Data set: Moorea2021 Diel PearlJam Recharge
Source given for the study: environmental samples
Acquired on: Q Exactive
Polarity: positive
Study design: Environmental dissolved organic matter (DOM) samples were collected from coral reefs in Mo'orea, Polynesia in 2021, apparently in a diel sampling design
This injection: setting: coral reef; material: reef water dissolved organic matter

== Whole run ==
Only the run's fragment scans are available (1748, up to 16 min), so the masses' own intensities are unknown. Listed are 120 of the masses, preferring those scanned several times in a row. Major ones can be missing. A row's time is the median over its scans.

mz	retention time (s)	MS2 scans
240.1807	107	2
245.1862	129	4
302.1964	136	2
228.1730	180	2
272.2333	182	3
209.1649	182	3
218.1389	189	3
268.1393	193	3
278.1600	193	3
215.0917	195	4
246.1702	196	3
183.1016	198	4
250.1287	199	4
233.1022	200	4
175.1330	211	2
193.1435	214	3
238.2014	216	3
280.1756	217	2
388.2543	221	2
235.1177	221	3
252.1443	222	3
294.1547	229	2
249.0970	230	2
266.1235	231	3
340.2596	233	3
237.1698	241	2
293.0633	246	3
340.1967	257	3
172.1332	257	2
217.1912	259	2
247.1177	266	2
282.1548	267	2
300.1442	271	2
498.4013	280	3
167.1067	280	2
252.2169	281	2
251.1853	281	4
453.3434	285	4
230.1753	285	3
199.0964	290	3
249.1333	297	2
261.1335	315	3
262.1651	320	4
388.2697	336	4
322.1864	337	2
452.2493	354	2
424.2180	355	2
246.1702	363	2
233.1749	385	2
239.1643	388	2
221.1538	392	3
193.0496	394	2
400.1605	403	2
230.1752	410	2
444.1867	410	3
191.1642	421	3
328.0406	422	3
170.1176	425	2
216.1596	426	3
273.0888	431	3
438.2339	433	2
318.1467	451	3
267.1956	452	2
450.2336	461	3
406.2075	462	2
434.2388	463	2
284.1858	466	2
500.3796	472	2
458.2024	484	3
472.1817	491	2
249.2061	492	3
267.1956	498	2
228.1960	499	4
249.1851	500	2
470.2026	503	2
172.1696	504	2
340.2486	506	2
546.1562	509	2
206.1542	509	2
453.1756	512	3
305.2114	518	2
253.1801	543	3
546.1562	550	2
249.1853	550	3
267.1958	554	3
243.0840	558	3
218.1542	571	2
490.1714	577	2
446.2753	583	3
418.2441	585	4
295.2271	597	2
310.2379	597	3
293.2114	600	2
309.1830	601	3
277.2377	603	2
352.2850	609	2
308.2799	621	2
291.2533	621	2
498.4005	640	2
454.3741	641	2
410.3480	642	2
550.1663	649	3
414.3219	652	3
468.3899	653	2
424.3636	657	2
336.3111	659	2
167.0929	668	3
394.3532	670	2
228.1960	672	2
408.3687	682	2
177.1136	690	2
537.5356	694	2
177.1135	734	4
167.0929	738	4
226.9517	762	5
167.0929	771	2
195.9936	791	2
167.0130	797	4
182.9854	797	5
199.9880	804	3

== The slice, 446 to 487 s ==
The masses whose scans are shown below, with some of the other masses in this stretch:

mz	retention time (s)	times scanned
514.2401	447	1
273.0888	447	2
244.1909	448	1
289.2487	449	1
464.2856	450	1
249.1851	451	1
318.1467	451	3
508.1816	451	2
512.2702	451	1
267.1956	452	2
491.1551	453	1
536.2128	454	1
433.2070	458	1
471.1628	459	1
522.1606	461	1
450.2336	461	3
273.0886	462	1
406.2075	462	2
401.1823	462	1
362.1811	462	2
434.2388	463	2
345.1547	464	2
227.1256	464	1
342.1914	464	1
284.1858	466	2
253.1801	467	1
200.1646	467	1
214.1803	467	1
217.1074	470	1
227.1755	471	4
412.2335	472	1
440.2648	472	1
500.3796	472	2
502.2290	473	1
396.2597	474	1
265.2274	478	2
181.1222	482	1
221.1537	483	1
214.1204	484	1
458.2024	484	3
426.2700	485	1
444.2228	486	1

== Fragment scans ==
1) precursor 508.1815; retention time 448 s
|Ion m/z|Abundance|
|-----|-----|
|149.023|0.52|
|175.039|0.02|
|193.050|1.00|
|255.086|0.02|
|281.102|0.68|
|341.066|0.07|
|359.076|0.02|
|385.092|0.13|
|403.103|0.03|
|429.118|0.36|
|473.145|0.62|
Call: Tentatively O=C(OCCO)c1ccc(C(=O)OCCOC(=O)c2ccc(C(=O)OCCOCCO)cc2)cc1 or a related isomer (C24H26O11, [M+NH4]+).
Peak formulas, by exact mass:
  149.023: C8H5O3+
  193.050: C10H9O4+
  281.102: C14H17O6+
  429.118: C22H21O9+
  473.145: C24H25O10+ loss of H2O + NH3
Structure candidates for C24H26O11 [M+NH4]+, most likely first:
  O=C(OCCO)c1ccc(C(=O)OCCOC(=O)c2ccc(C(=O)OCCOCCO)cc2)cc1, p=0.14
  not listed, p=0.86

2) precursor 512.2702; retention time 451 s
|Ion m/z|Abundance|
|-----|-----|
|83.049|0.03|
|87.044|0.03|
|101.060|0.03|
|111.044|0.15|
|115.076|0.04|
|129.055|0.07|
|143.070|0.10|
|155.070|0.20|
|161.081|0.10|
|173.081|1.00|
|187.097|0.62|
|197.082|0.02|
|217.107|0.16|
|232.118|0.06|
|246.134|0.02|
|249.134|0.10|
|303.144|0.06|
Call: Ion formula probably C22H42NO12+.
Peak formulas, by exact mass:
  111.044: C6H7O2+
  129.055: C6H9O3+
  143.070: C7H11O3+
  155.070: C8H11O3+
  161.081: C7H13O4+
  173.081: C8H13O4+
  187.097: C9H15O4+
  217.107: C10H17O5+
  232.118: C10H18NO5+
  249.134: C11H21O6+
  303.144: C14H23O7+

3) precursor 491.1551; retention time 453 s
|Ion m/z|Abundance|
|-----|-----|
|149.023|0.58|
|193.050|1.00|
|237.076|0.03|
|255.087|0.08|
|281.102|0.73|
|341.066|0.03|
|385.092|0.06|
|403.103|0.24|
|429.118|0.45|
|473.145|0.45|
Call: Comes out with scan 1, and the two masses fit one molecule, C24H26O11, as [M+NH4]+ there and [M+H]+ here. That would make the ion C24H27O11+.
Peak formulas, by exact mass:
  149.023: C8H5O3+
  193.050: C10H9O4+
  255.087: C12H15O6+
  281.102: C14H17O6+
  385.092: C20H17O8+ loss of C4H10O3
  403.103: C20H19O9+ loss of C4H8O2
  429.118: C22H21O9+ loss of C2H6O2
  473.145: C24H25O10+ loss of H2O

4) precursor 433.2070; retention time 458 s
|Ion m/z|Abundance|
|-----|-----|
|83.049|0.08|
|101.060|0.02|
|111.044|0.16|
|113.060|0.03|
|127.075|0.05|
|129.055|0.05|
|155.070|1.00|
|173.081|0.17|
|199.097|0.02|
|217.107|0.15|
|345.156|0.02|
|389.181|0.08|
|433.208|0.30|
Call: The ion is C20H33O10+.
Peak formulas, by exact mass:
  83.049: C5H7O+
  111.044: C6H7O2+
  127.075: C7H11O2+
  129.055: C6H9O3+
  155.070: C8H11O3+
  173.081: C8H13O4+
  217.107: C10H17O5+
  389.181: C18H29O9+ loss of C2H4O
  433.208: C20H33O10+ (precursor)

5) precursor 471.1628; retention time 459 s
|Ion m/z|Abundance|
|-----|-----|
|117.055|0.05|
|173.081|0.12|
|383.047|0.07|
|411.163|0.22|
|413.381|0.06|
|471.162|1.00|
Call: Ion formula probably C20H32KO10+. Another ion of the same compound would help confirm this.

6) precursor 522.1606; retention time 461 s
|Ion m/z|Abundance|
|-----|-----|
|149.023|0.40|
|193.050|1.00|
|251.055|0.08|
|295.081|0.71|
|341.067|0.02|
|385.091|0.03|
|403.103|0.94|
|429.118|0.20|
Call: Ion C24H28NO12+, likely [M+NH4]+ of C24H24O12; structure open.
Peak formulas, by exact mass:
  149.023: C8H5O3+
  193.050: C10H9O4+
  251.055: C12H11O6+
  295.081: C14H15O7+
  403.103: C20H19O9+ loss of C4H9NO3
  429.118: C22H21O9+ loss of C2H7NO3

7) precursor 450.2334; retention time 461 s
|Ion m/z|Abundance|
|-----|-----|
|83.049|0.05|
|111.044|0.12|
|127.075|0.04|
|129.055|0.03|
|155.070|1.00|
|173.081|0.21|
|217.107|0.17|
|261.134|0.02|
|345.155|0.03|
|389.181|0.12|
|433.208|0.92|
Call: [M+NH4]+ of C20H32O10, probably 1,4,7,14,17,20-hexaoxacyclohexacosane-8,13,21,26-tetrone, O=C1CCCCC(=O)OCCOCCOC(=O)CCCCC(=O)OCCOCCO1.
Peak formulas, by exact mass:
  83.049: C5H7O+
  111.044: C6H7O2+
  155.070: C8H11O3+
  173.081: C8H13O4+
  217.107: C10H17O5+
  389.181: C18H29O9+ loss of C2H7NO
  433.208: C20H33O10+ loss of NH3
Structure candidates for C20H32O10 [M+NH4]+, most likely first:
  1,4,7,14,17,20-hexaoxacyclohexacosane-8,13,21,26-tetrone, O=C1CCCCC(=O)OCCOCCOC(=O)CCCCC(=O)OCCOCCO1, p=0.73
  not listed, p=0.27

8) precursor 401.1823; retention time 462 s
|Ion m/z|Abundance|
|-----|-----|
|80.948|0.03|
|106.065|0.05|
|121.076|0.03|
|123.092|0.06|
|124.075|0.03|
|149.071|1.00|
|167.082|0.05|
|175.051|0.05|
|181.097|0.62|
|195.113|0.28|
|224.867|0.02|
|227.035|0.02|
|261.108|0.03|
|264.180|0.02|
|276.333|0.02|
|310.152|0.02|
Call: Ion C20H25N4O5+, likely [M+H]+ of C20H24N4O5; structure open.
Peak formulas, by exact mass:
  106.065: C7H8N+
  123.092: C7H11N2+
  149.071: C8H9N2O+
  167.082: C8H11N2O2+
  175.051: C9H7N2O2+
  181.097: C9H13N2O2+
  195.113: C10H15N2O2+

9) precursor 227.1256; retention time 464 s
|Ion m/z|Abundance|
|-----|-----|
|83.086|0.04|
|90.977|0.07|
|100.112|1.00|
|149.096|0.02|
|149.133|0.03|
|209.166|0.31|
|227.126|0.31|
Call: Ion formula probably C10H20NaO4+. The call may need more than this one scan. Some main peaks are unassigned, so the spectrum may be mixed.

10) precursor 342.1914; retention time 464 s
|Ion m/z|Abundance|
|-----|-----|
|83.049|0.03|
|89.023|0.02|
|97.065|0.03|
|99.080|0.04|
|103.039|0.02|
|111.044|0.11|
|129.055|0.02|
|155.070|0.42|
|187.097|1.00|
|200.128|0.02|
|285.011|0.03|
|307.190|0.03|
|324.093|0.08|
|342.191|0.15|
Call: The ion is C17H28NO6+.
Peak formulas, by exact mass:
  111.044: C6H7O2+
  155.070: C8H11O3+ loss of C9H17NO3
  187.097: C9H15O4+ loss of C8H13NO2
  342.191: C17H28NO6+ (precursor)

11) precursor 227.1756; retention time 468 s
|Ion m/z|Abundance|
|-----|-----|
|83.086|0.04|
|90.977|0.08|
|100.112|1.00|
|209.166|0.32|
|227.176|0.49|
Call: The ion is C12H23N2O2+.
Peak formulas, by exact mass:
  83.086: C6H11+ loss of C6H12N2O2
  100.112: C6H14N+ loss of C6H9NO2
  209.166: C12H21N2O+ loss of H2O
  227.176: C12H23N2O2+ (precursor)

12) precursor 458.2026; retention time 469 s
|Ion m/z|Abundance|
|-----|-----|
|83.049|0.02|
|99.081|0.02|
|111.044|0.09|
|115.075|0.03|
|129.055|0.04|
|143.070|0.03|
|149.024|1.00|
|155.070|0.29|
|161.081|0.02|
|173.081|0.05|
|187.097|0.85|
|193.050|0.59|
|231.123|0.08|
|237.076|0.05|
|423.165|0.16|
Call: Ion C21H32NO10+, likely [M+NH4]+ of C21H28O10; structure open.
Peak formulas, by exact mass:
  111.044: C6H7O2+
  149.024: C8H5O3+
  155.070: C8H11O3+
  173.081: C8H13O4+
  187.097: C9H15O4+
  193.050: C10H9O4+
  231.123: C11H19O5+
  237.076: C12H13O5+
  423.165: C21H27O9+ loss of H2O + NH3

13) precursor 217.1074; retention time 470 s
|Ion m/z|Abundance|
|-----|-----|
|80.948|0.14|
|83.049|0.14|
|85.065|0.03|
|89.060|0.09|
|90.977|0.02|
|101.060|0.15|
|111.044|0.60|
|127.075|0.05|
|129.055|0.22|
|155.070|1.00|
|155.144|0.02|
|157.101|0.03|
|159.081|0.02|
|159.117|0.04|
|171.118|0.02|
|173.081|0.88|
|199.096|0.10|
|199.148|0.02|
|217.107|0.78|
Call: The ion is C10H17O5+.
Peak formulas, by exact mass:
  83.049: C5H7O+ loss of C5H10O4
  89.060: C4H9O2+ loss of C6H8O3
  101.060: C5H9O2+ loss of C5H8O3
  111.044: C6H7O2+ loss of C4H10O3
  127.075: C7H11O2+ loss of C3H6O3
  129.055: C6H9O3+ loss of C4H8O2
  155.070: C8H11O3+ loss of C2H6O2
  173.081: C8H13O4+ loss of C2H4O
  199.096: C10H15O4+ loss of H2O
  217.107: C10H17O5+ (precursor)

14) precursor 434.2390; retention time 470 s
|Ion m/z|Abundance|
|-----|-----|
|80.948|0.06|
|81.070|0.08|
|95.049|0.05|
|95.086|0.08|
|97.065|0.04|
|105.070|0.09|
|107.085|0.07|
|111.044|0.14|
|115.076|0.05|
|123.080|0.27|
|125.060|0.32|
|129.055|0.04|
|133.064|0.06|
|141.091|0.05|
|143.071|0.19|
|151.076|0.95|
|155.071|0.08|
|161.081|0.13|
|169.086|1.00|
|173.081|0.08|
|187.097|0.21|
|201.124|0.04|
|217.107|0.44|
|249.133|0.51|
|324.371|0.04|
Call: Ion C20H36NO9+, likely [M+NH4]+ of C20H32O9; structure open.
Peak formulas, by exact mass:
  81.070: C6H9+
  95.049: C6H7O+
  95.086: C7H11+
  105.070: C8H9+
  107.085: C8H11+
  111.044: C6H7O2+
  115.076: C6H11O2+
  123.080: C8H11O+
  125.060: C7H9O2+
  129.055: C6H9O3+
  133.064: C9H9O+
  141.091: C8H13O2+
  143.071: C7H11O3+
  151.076: C9H11O2+
  155.071: C8H11O3+
  161.081: C7H13O4+
  169.086: C9H13O3+
  173.081: C8H13O4+
  187.097: C9H15O4+
  217.107: C10H17O5+
  249.133: C11H21O6+ loss of C9H15NO3

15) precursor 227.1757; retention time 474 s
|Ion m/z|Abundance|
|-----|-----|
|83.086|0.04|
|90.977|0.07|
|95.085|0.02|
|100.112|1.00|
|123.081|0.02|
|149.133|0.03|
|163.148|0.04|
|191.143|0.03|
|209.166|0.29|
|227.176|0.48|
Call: The ion is C12H23N2O2+.
Peak formulas, by exact mass:
  83.086: C6H11+ loss of C6H12N2O2
  100.112: C6H14N+ loss of C6H9NO2
  227.176: C12H23N2O2+ (precursor)

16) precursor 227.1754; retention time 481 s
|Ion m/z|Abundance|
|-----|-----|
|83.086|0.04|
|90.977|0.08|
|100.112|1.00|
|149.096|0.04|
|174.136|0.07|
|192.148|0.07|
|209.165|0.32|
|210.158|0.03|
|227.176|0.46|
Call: The ion is C12H23N2O2+.
Peak formulas, by exact mass:
  100.112: C6H14N+ loss of C6H9NO2
  209.165: C12H21N2O+ loss of H2O
  227.176: C12H23N2O2+ (precursor)

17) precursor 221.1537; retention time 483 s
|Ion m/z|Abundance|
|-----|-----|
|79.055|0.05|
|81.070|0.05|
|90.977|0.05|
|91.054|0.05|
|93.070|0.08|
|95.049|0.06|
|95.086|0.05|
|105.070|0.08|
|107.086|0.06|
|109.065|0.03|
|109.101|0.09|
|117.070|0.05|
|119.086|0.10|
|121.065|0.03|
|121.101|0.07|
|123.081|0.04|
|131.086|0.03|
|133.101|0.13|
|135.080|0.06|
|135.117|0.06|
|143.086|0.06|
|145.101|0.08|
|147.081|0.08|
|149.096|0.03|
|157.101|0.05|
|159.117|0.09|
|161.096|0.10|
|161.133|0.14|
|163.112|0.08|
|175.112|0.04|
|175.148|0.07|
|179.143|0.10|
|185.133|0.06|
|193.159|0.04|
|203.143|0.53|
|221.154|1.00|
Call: The ion is C14H21O2+.
Peak formulas, by exact mass:
  79.055: C6H7+ loss of C8H14O2
  81.070: C6H9+ loss of C8H12O2
  91.054: C7H7+ loss of C7H14O2
  93.070: C7H9+ loss of C7H12O2
  95.049: C6H7O+ loss of C8H14O
  95.086: C7H11+ loss of C7H10O2
  105.070: C8H9+ loss of C6H12O2
  107.086: C8H11+ loss of C6H10O2
  109.065: C7H9O+ loss of C7H12O
  109.101: C8H13+ loss of C6H8O2
  117.070: C9H9+ loss of C5H12O2
  119.086: C9H11+ loss of C5H10O2
  121.065: C8H9O+ loss of C6H12O
  121.101: C9H13+ loss of C5H8O2
  123.081: C8H11O+ loss of C6H10O
  131.086: C10H11+ loss of C4H10O2
  133.101: C10H13+ loss of C4H8O2
  135.080: C9H11O+ loss of C5H10O
  135.117: C10H15+ loss of C4H6O2
  143.086: C11H11+
  145.101: C11H13+ loss of C3H8O2
  147.081: C10H11O+ loss of C4H10O
  149.096: C10H13O+ loss of C4H8O
  157.101: C12H13+
  159.117: C12H15+ loss of C2H6O2
  161.096: C11H13O+ loss of C3H8O
  161.133: C12H17+ loss of C2H4O2
  163.112: C11H15O+ loss of C3H6O
  175.112: C12H15O+ loss of C2H6O
  175.148: C13H19+ loss of CH2O2
  179.143: C12H19O+ loss of C2H2O
  185.133: C14H17+ loss of 2 H2O
  193.159: C13H21O+ loss of CO
  203.143: C14H19O+ loss of H2O
  221.154: C14H21O2+ (precursor)

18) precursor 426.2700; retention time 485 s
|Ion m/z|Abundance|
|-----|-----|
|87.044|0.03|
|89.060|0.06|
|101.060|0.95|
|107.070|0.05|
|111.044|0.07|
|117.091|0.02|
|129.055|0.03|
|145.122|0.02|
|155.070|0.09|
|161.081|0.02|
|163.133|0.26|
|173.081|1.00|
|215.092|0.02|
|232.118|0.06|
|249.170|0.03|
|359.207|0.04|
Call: Ion formula probably C19H40NO9+.
Peak formulas, by exact mass:
  89.060: C4H9O2+
  101.060: C5H9O2+
  107.070: C4H11O3+
  111.044: C6H7O2+
  155.070: C8H11O3+
  163.133: C8H19O3+
  173.081: C8H13O4+
  232.118: C10H18NO5+
  359.207: C18H31O7+

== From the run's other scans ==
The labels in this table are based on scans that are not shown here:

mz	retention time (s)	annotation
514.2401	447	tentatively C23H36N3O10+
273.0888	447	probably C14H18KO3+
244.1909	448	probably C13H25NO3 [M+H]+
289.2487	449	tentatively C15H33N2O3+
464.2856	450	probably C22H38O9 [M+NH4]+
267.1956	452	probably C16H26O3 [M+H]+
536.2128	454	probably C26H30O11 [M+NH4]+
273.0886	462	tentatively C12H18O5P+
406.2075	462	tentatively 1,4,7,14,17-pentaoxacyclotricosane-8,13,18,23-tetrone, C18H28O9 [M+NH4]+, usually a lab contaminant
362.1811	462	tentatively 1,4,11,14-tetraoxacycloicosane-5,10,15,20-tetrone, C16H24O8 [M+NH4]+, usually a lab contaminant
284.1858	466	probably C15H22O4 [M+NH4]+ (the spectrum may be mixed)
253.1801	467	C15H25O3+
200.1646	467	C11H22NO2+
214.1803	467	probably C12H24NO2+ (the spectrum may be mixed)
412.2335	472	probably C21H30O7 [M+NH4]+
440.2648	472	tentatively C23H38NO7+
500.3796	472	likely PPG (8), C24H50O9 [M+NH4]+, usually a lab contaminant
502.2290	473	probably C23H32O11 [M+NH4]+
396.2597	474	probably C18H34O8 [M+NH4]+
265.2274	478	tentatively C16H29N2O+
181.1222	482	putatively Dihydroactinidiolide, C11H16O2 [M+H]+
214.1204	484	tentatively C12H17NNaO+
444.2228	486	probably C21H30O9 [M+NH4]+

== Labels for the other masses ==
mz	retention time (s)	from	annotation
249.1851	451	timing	probably [M+H-H2O]+ of the molecule that gives 267.1956 (C16H26O3)
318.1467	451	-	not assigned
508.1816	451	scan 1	tentatively O=C(OCCO)c1ccc(C(=O)OCCOC(=O)c2ccc(C(=O)OCCOCCO)cc2)cc1 or an isomer, C24H26O11 [M+NH4]+, usually a lab contaminant
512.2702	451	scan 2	tentatively C22H42NO12+
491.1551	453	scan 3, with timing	probably [M+H]+ of the molecule that gives 508.1816 (C24H26O11), usually a lab contaminant
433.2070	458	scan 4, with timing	probably [M+H]+ of the molecule that gives 450.2336 (C20H32O10), usually a lab contaminant
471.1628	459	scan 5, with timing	probably [M+K]+ of the molecule that gives 450.2336 (C20H32O10), usually a lab contaminant
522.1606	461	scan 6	probably C24H24O12 [M+NH4]+
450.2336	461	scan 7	likely 1,4,7,14,17,20-hexaoxacyclohexacosane-8,13,21,26-tetrone, C20H32O10 [M+NH4]+, usually a lab contaminant
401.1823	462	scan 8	probably C20H24N4O5 [M+H]+
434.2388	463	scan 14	probably C20H32O9 [M+NH4]+
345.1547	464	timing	probably [M+H]+ of the molecule that gives 362.1811 (C16H24O8), usually a lab contaminant
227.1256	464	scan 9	tentatively C10H20NaO4+ (the spectrum may be mixed)
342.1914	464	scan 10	C17H28NO6+
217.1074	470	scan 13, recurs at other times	C10H17O5+ (perhaps background, or a peak's tail)
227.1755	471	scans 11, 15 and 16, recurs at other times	C12H23N2O2+ (perhaps background, or a peak's tail)
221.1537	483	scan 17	C14H21O2+
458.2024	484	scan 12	probably C21H28O10 [M+NH4]+
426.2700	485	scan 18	tentatively C19H40NO9+

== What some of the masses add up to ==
- At 451 s, 2 masses probably come from one molecule, tentatively O=C(OCCO)c1ccc(C(=O)OCCOC(=O)c2ccc(C(=O)OCCOCCO)cc2)cc1 or an isomer (C24H26O11), usually a lab contaminant: 508.1816 [M+NH4]+ and 491.1551 [M+H]+.
- At 452 s, 2 masses probably come from one molecule, C16H26O3: 267.1956 [M+H]+ and 249.1851 [M+H-H2O]+.
- At 461 s, 3 masses probably come from one molecule, likely 1,4,7,14,17,20-hexaoxacyclohexacosane-8,13,21,26-tetrone (C20H32O10), usually a lab contaminant: 450.2336 [M+NH4]+, 433.2070 [M+H]+ and 471.1628 [M+K]+.
- At 462 s, 2 masses probably come from one molecule, tentatively 1,4,11,14-tetraoxacycloicosane-5,10,15,20-tetrone (C16H24O8), usually a lab contaminant: 362.1811 [M+NH4]+ and 345.1547 [M+H]+.